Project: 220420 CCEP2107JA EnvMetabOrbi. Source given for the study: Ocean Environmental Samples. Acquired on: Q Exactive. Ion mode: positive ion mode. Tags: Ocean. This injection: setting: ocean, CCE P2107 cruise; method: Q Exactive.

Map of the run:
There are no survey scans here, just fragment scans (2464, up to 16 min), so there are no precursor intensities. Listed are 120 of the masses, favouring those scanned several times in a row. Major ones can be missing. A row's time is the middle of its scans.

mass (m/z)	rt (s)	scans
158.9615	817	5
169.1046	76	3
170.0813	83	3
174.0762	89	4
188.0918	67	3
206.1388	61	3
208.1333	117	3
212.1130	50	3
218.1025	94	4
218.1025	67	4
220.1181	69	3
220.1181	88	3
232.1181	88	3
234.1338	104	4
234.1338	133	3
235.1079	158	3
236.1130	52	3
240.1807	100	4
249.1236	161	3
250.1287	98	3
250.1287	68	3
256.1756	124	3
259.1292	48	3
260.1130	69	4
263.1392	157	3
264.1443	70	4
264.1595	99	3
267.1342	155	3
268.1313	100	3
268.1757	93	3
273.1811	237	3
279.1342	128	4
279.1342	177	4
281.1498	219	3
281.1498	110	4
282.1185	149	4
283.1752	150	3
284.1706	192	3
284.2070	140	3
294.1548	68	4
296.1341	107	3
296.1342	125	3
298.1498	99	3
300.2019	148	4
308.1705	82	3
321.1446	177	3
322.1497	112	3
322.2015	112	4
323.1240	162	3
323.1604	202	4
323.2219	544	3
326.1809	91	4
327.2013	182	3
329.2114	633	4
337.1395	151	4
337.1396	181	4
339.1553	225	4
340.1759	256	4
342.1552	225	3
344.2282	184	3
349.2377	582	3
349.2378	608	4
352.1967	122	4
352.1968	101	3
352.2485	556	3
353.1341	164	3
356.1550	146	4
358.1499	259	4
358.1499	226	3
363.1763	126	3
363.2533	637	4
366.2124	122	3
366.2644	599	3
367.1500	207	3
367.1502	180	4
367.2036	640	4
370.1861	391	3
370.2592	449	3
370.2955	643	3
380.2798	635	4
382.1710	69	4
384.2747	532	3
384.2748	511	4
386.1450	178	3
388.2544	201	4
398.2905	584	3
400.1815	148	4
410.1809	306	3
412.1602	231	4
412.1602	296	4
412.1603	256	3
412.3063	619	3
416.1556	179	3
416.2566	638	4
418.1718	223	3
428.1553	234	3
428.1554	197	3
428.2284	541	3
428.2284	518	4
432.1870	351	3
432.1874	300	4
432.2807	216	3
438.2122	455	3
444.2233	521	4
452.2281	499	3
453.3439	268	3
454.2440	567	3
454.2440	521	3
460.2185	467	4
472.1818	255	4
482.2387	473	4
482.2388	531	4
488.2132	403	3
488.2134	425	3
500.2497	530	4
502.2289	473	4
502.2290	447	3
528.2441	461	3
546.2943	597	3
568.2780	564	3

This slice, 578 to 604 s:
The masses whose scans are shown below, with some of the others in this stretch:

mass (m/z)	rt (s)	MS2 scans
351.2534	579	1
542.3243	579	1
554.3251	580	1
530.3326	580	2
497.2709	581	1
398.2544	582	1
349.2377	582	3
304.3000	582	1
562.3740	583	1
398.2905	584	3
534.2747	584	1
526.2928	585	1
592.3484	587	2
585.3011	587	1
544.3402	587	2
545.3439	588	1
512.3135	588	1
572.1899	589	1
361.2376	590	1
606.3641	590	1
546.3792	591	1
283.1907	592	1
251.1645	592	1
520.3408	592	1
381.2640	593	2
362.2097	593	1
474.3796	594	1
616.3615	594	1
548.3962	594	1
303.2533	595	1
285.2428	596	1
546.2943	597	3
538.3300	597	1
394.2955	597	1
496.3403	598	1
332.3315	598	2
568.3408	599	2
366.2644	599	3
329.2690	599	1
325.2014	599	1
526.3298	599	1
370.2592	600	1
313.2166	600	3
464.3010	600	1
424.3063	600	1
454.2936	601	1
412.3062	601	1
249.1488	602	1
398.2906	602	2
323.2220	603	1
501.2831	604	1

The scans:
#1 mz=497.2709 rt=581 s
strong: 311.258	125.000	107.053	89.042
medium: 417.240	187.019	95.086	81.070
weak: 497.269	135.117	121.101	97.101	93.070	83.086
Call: Small ions: 95.086 C7H11+, 81.070 C6H9+. No formula scored well. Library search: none.

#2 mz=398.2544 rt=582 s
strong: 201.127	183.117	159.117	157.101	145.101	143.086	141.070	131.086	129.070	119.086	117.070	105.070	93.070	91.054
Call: C21H36NO6+; most likely C21H32O6 as [M+NH4]+. No structure assigned. Estimated probability 0.86.
Peak assignments: 91.054 = C7H7+; 93.070 = C7H9+; 105.070 = C8H9+; 117.070 = C9H9+; 119.086 = C9H11+; 129.070 = C10H9+; 131.086 = C10H11+; 141.070 = C11H9+; 143.086 = C11H11+; 145.101 = C11H13+; 157.101 = C12H13+; 159.117 = C12H15+; 183.117 = C14H15+; 201.127 = C14H17O+

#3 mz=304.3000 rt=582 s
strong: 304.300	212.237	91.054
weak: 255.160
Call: Ion formula C21H38N+; adduct and structure open. Estimated probability 1.00. Class: Benzene and substituted derivatives.
Peak assignments: 91.054 = C7H7+; 212.237 = C14H30N+ (C7H8 lost); 304.300 = C21H38N+ precursor

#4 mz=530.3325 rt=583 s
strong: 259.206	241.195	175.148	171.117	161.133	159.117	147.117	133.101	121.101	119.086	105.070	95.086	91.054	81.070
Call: C27H48NO9+; most likely C27H44O9 as [M+NH4]+. No structure assigned. Estimated probability 0.97.
Peak assignments: 81.070 = C6H9+; 91.054 = C7H7+; 95.086 = C7H11+; 105.070 = C8H9+; 119.086 = C9H11+; 121.101 = C9H13+; 133.101 = C10H13+; 147.117 = C11H15+; 159.117 = C12H15+; 161.133 = C12H17+; 171.117 = C13H15+; 175.148 = C13H19+; 241.195 = C18H25+; 259.206 = C18H27O+

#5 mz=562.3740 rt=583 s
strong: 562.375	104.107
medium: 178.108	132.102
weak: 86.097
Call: Tentative composition C32H52NO7+. Estimated probability 0.85.
Peak assignments: 86.097 = C5H12N+; 104.107 = C5H14NO+; 132.102 = C6H14NO2+; 178.108 = C7H16NO4+; 562.375 = C32H52NO7+ precursor

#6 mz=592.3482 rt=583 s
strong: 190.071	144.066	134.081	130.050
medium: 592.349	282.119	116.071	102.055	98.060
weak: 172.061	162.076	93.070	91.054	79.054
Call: Tentative composition C32H50NO9+. This scan alone may not settle the call. Estimated probability 0.74.
Peak assignments: 98.060 = C5H8NO+; 102.055 = C4H8NO2+; 116.071 = C5H10NO2+; 130.050 = C5H8NO3+; 134.081 = C5H12NO3+; 144.066 = C6H10NO3+; 162.076 = C6H12NO4+; 190.071 = C7H12NO5+; 282.119 = C10H20NO8+; 592.349 = C32H50NO9+ precursor

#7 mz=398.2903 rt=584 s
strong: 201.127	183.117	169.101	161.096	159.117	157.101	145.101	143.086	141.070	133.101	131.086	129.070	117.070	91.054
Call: Ion formula C22H40NO5+; adduct and structure open. Estimated probability 1.00.
Peak assignments: 91.054 = C7H7+; 117.070 = C9H9+; 129.070 = C10H9+; 131.086 = C10H11+; 133.101 = C10H13+; 141.070 = C11H9+; 143.086 = C11H11+; 145.101 = C11H13+; 157.101 = C12H13+; 159.117 = C12H15+; 161.096 = C11H13O+; 169.101 = C13H13+; 183.117 = C14H15+; 201.127 = C14H17O+

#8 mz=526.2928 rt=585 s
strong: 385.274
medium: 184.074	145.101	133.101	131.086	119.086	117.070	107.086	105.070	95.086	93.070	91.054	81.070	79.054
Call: Ion formula C27H45NO7P+; adduct and structure open. Estimated probability 1.00. Class: Glycerophospholipids.
Peak assignments: 79.054 = C6H7+; 81.070 = C6H9+; 91.054 = C7H7+; 93.070 = C7H9+; 95.086 = C7H11+; 105.070 = C8H9+; 107.086 = C8H11+; 117.070 = C9H9+; 119.086 = C9H11+; 131.086 = C10H11+; 133.101 = C10H13+; 145.101 = C11H13+; 184.074 = C5H15NO4P+; 385.274 = C25H37O3+

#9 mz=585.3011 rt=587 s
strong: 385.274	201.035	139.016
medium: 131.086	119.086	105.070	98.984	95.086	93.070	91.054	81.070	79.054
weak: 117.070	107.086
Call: Small ions: 131.086 C10H11+, 119.086 C9H11+, 105.070 C8H9+, 95.086 C7H11+, 93.070 C7H9+, 91.054 C7H7+, 81.070 C6H9+, 79.054 C6H7+. No formula scored well. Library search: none.

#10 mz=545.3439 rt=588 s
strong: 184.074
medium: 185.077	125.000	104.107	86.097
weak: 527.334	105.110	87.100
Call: Ion formula C28H51NO7P+; adduct and structure open. Estimated probability 0.92. Class: Glycerophospholipids. What was isolated is the M+1 isotope of that ion.

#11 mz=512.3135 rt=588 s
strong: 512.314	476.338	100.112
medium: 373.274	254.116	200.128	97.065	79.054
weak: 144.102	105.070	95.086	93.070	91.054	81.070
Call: Mass differences fit HCl to 476.338. Small ions: 144.102 C7H14NO2+, 100.112 C6H14N+, 97.065 C6H9O+, 91.054 C7H7+, 79.054 C6H7+. No formula scored well. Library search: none.

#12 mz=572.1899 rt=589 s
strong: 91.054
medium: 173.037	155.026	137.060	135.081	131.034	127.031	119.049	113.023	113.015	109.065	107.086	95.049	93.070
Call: Small ions: 137.060 C8H9O2+, 135.081 C9H11O+, 131.034 C5H7O4+, 113.023 C5H5O3+, 109.065 C7H9O+, 107.086 C8H11+, 95.049 C6H7O+, 93.070 C7H9+, 91.054 C7H7+. Tentative formulas, best first: C25H35NO12P+, score 0.22. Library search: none.

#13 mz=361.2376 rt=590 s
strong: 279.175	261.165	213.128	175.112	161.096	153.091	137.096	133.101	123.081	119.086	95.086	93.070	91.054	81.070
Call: Ion formula C22H33O4+; adduct and structure open. Estimated probability 1.00.
Peak assignments: 81.070 = C6H9+; 91.054 = C7H7+; 93.070 = C7H9+; 95.086 = C7H11+; 119.086 = C9H11+; 123.081 = C8H11O+; 133.101 = C10H13+; 137.096 = C9H13O+; 153.091 = C9H13O2+; 161.096 = C11H13O+; 175.112 = C12H15O+; 213.128 = C15H17O+; 261.165 = C20H21+; 279.175 = C20H23O+

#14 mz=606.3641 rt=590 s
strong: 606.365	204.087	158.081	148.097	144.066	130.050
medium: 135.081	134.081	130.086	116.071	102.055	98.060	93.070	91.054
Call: Tentative composition C33H52NO9+. Estimated probability 0.52.
Peak assignments: 91.054 = C7H7+; 93.070 = C7H9+; 98.060 = C5H8NO+; 102.055 = C4H8NO2+; 116.071 = C5H10NO2+; 130.050 = C5H8NO3+; 130.086 = C6H12NO2+; 134.081 = C5H12NO3+; 135.081 = C9H11O+; 144.066 = C6H10NO3+; 148.097 = C6H14NO3+; 158.081 = C7H12NO3+; 204.087 = C8H14NO5+; 606.365 = C33H52NO9+ precursor

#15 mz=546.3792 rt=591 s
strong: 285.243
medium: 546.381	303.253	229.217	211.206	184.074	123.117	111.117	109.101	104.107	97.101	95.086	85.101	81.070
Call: Tentative composition C32H52NO6+. This scan alone may not settle the call. Estimated probability 0.80.
Peak assignments: 81.070 = C6H9+; 85.101 = C6H13+; 95.086 = C7H11+; 97.101 = C7H13+; 104.107 = C5H14NO+; 109.101 = C8H13+; 111.117 = C8H15+; 123.117 = C9H15+; 211.206 = C14H27O+; 229.217 = C14H29O2+; 285.243 = C17H33O3+; 303.253 = C17H35O4+; 546.381 = C32H52NO6+ precursor

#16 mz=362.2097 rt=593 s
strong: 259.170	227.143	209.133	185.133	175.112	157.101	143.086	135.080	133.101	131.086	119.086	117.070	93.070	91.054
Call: Tentative formulas, best first: C17H33NO5P+, score 0.57. If right, neutral C17H32NO5P, [M+H]+. Under C17H33NO5P+: assigned ions: 259.170 C17H23O2+, 227.143 C16H19O+, 209.133 C16H17+, 185.133 C14H17+, 175.112 C12H15O+, 157.101 C12H13+, 143.086 C11H11+, 135.080 C9H11O+, 133.101 C10H13+, 131.086 C10H11+, 119.086 C9H11+, 117.070 C9H9+, 93.070 C7H9+, 91.054 C7H7+. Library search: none.

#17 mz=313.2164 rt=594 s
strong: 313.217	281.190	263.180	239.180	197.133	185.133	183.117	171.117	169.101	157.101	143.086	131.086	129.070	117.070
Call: Ion formula C21H29O2+; adduct and structure open. Estimated probability 1.00.
Peak assignments: 117.070 = C9H9+; 129.070 = C10H9+; 131.086 = C10H11+; 143.086 = C11H11+; 157.101 = C12H13+; 169.101 = C13H13+; 171.117 = C13H15+; 183.117 = C14H15+; 185.133 = C14H17+; 197.133 = C15H17+; 239.180 = C18H23+ (C3H6O2 lost); 263.180 = C20H23+; 281.190 = C20H25O+ (CH4O lost); 313.217 = C21H29O2+ precursor

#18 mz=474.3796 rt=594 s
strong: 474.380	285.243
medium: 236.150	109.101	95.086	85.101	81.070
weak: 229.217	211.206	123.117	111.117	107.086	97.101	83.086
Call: Tentative composition C26H52NO6+. Estimated probability 0.75.
Peak assignments: 81.070 = C6H9+; 85.101 = C6H13+; 95.086 = C7H11+; 109.101 = C8H13+; 229.217 = C14H29O2+; 236.150 = C10H22NO5+; 285.243 = C17H33O3+; 474.380 = C26H52NO6+ precursor

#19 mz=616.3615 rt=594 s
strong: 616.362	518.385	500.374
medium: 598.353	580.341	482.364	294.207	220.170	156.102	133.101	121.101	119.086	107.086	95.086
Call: Mass differences fit H2O to 598.353, 2 H2O to 580.341, H3PO4 to 518.385. Small ions: 156.102 C8H14NO2+, 133.101 C10H13+, 121.101 C9H13+, 119.086 C9H11+, 107.086 C8H11+, 95.086 C7H11+. No formula scored well. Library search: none.

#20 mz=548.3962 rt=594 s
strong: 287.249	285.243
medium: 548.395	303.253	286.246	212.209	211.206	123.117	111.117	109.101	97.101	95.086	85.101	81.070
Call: Small ions: 123.117 C9H15+, 111.117 C8H15+, 109.101 C8H13+, 97.101 C7H13+, 95.086 C7H11+, 85.101 C6H13+, 81.070 C6H9+. No formula scored well. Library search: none.

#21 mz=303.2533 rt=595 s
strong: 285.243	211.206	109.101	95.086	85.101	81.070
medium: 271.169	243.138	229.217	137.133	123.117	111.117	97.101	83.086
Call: A weak lead: MG 14:0, C17H34O4, [M+H]+. Estimated probability 0.63.
Peak assignments: 81.070 = C6H9+; 83.086 = C6H11+; 85.101 = C6H13+; 95.086 = C7H11+; 97.101 = C7H13+; 109.101 = C8H13+; 111.117 = C8H15+; 123.117 = C9H15+; 137.133 = C10H17+; 211.206 = C14H27O+ (C3H8O3 lost); 229.217 = C14H29O2+ (C3H6O2 lost); 285.243 = C17H33O3+ (H2O lost)

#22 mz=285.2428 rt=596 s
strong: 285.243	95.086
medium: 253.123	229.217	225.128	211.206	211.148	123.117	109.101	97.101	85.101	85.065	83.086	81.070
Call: Appears at about the same time as scan 21, and the two masses fit one molecule, C17H34O4, as [M+H]+ there and [M+H-H2O]+ here. A weak lead: MG 14:0, C17H34O4, [M+H-H2O]+. Estimated probability 0.64.
Peak assignments: 81.070 = C6H9+; 83.086 = C6H11+; 85.065 = C5H9O+; 85.101 = C6H13+; 95.086 = C7H11+; 97.101 = C7H13+; 109.101 = C8H13+; 123.117 = C9H15+; 211.206 = C14H27O+ (C3H6O2 lost); 229.217 = C14H29O2+ (C3H4O lost); 285.243 = C17H33O3+ precursor

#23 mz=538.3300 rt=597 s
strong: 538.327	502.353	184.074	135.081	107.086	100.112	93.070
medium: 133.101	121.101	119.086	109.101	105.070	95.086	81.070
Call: Tentative composition C29H49NO6P+. Another ion of the same compound would help confirm this. Estimated probability 0.72.
Peak assignments: 81.070 = C6H9+; 93.070 = C7H9+; 95.086 = C7H11+; 100.112 = C6H14N+; 105.070 = C8H9+; 107.086 = C8H11+; 109.101 = C8H13+; 119.086 = C9H11+; 121.101 = C9H13+; 133.101 = C10H13+; 135.081 = C9H11O+; 184.074 = C5H15NO4P+; 538.327 = C29H49NO6P+ precursor

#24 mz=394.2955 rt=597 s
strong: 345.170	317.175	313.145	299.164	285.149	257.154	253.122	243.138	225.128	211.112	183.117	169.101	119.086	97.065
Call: Tentative composition C23H40NO4+. Estimated probability 0.75.
Peak assignments: 97.065 = C6H9O+; 119.086 = C9H11+; 169.101 = C13H13+; 183.117 = C14H15+; 211.112 = C15H15O+

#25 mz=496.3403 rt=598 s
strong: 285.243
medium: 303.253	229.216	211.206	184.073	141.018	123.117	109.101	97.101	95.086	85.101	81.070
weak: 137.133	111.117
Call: Ion formula C24H51NO7P+; adduct and structure open. Estimated probability 0.99. Class: Glycerophospholipids.
Peak assignments: 81.070 = C6H9+; 85.101 = C6H13+; 95.086 = C7H11+; 97.101 = C7H13+; 109.101 = C8H13+; 111.117 = C8H15+; 123.117 = C9H15+; 141.018 = C6H5O4+; 184.073 = C5H15NO4P+; 211.206 = C14H27O+; 229.216 = C14H29O2+; 285.243 = C17H33O3+; 303.253 = C17H35O4+

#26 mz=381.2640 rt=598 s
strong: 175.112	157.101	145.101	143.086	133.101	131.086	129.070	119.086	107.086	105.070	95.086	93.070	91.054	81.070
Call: C22H37O5+; most likely C22H36O5 as [M+H]+. No structure assigned. Estimated probability 0.96.
Peak assignments: 81.070 = C6H9+; 91.054 = C7H7+; 93.070 = C7H9+; 95.086 = C7H11+; 105.070 = C8H9+; 107.086 = C8H11+; 119.086 = C9H11+; 129.070 = C10H9+; 131.086 = C10H11+; 133.101 = C10H13+; 143.086 = C11H11+; 145.101 = C11H13+; 157.101 = C12H13+; 175.112 = C12H15O+

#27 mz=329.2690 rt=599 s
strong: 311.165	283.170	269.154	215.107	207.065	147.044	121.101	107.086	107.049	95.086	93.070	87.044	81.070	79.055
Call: Tentative composition C19H37O4+. Estimated probability 0.72.
Peak assignments: 79.055 = C6H7+; 81.070 = C6H9+; 87.044 = C4H7O2+; 93.070 = C7H9+; 95.086 = C7H11+; 107.049 = C7H7O+; 107.086 = C8H11+; 121.101 = C9H13+

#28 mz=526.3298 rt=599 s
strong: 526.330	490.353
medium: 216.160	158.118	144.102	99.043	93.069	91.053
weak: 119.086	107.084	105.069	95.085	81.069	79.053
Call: Mass differences fit HCl to 490.353. Small ions: 158.118 C8H16NO2+, 144.102 C7H14NO2+. No formula scored well. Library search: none.

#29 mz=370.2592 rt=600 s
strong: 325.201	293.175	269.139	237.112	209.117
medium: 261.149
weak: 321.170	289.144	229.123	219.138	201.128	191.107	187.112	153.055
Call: Tentative composition C20H36NO5+. Estimated probability 0.58.
Peak assignments: 209.117 = C12H17O3+; 269.139 = C14H21O5+; 293.175 = C17H25O4+; 325.201 = C18H29O5+ (C2H7N lost)

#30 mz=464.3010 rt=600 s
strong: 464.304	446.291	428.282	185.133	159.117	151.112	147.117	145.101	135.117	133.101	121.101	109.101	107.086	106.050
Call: Mass differences fit H2O to 446.291. Small ions: 159.117 C12H15+, 151.112 C10H15O+, 147.117 C11H15+, 145.101 C11H13+, 135.117 C10H15+, 133.101 C10H13+, 121.101 C9H13+, 109.101 C8H13+, 107.086 C8H11+, 106.050 C3H8NO3+. No formula scored well. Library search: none.

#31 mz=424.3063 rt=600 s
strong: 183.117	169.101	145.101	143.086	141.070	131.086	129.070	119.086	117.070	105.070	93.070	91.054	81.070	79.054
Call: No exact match. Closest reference: cholic acid, CC(CCC(=O)O)C1CCC2C3C(O)CC4CC(O)CCC4(C)C3CC(O)C12C ([M+NH4]+ 426.3214), shifted by -2.0157 (-H2). Formula C24H38O5, [M+NH4]+. The formula is firmer than the structure.
Peak assignments: 79.054 = C6H7+; 81.070 = C6H9+; 91.054 = C7H7+; 93.070 = C7H9+; 105.070 = C8H9+; 117.070 = C9H9+; 119.086 = C9H11+; 129.070 = C10H9+; 131.086 = C10H11+; 141.070 = C11H9+; 143.086 = C11H11+; 145.101 = C11H13+; 169.101 = C13H13+; 183.117 = C14H15+

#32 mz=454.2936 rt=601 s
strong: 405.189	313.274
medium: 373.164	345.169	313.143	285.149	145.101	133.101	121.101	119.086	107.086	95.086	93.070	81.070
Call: [M+H]+ of LPE 16:0, C21H44NO7P (rule-based lipid annotation).
Peak assignments: 81.070 = C6H9+; 93.070 = C7H9+; 95.086 = C7H11+; 107.086 = C8H11+; 119.086 = C9H11+; 121.101 = C9H13+; 133.101 = C10H13+; 145.101 = C11H13+; 313.274 = C19H37O3+

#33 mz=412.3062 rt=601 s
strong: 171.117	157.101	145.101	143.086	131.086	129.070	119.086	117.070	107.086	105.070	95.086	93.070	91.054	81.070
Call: Ion formula C23H42NO5+; adduct and structure open. Estimated probability 0.99.
Peak assignments: 81.070 = C6H9+; 91.054 = C7H7+; 93.070 = C7H9+; 95.086 = C7H11+; 105.070 = C8H9+; 107.086 = C8H11+; 117.070 = C9H9+; 119.086 = C9H11+; 129.070 = C10H9+; 131.086 = C10H11+; 143.086 = C11H11+; 145.101 = C11H13+; 157.101 = C12H13+; 171.117 = C13H15+

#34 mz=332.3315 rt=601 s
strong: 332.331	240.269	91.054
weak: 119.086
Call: Ion formula C23H42N+; adduct and structure open. Estimated probability 1.00.
Peak assignments: 91.054 = C7H7+; 240.269 = C16H34N+ (C7H8 lost); 332.331 = C23H42N+ precursor

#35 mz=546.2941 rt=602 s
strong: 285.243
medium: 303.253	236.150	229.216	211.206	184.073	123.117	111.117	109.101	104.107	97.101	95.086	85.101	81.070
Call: A weak lead: SQMG 14:0, C23H44O11S, [M+NH4]+. Estimated probability 0.65.
Peak assignments: 81.070 = C6H9+; 85.101 = C6H13+; 95.086 = C7H11+; 97.101 = C7H13+; 109.101 = C8H13+; 111.117 = C8H15+; 123.117 = C9H15+; 211.206 = C14H27O+; 229.216 = C14H29O2+; 236.150 = C10H22NO5+; 285.243 = C17H33O3+; 303.253 = C17H35O4+

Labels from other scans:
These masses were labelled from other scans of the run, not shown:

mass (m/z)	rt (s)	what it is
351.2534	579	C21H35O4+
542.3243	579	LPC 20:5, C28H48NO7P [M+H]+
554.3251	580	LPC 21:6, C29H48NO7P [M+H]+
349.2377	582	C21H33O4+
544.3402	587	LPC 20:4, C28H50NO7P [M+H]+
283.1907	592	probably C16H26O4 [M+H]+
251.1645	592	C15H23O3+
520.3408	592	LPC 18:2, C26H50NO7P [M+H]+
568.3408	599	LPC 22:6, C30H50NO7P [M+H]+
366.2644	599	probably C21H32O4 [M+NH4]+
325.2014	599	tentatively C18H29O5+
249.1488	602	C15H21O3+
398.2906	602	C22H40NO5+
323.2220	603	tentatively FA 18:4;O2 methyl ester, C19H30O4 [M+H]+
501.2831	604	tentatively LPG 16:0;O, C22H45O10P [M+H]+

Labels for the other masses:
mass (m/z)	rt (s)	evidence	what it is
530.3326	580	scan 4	probably C27H44O9 [M+NH4]+
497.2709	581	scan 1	no label
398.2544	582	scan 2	probably C21H32O6 [M+NH4]+
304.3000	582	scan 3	C21H38N+
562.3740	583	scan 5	tentatively C32H52NO7+
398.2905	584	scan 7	C22H40NO5+
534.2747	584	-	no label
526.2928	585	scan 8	C27H45NO7P+
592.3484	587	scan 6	tentatively C32H50NO9+
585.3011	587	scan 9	no label
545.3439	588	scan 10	perhaps an isotope peak of C28H51NO7P+
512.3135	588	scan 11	no label
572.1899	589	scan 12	no label
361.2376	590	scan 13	C22H33O4+
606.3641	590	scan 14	tentatively C33H52NO9+
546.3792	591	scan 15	tentatively C32H52NO6+
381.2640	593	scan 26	probably C22H36O5 [M+H]+
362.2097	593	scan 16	no label
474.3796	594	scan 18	tentatively C26H52NO6+
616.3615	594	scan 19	no label
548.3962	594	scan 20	no label
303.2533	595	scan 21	tentatively MG 14:0, C17H34O4 [M+H]+
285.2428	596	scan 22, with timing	probably [M+H-H2O]+ of the molecule that gives 303.2533 (tentatively MG 14:0)
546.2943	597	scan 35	tentatively SQMG 14:0, C23H44O11S [M+NH4]+
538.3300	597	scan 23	tentatively C29H49NO6P+
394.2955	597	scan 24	tentatively C23H40NO4+
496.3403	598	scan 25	C24H51NO7P+
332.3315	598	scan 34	C23H42N+
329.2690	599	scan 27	tentatively C19H37O4+
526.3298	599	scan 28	no label
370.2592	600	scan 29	tentatively C20H36NO5+
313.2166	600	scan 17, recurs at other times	C21H29O2+ (perhaps background, or a peak's tail)
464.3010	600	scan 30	no label
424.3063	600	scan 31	probably C24H38O5 [M+NH4]+
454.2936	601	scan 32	LPE 16:0, C21H44NO7P [M+H]+
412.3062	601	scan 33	C23H42NO5+

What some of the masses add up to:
- At 595 s, 2 masses probably come from one molecule, tentatively MG 14:0 (C17H34O4): 303.2533 [M+H]+ and 285.2428 [M+H-H2O]+.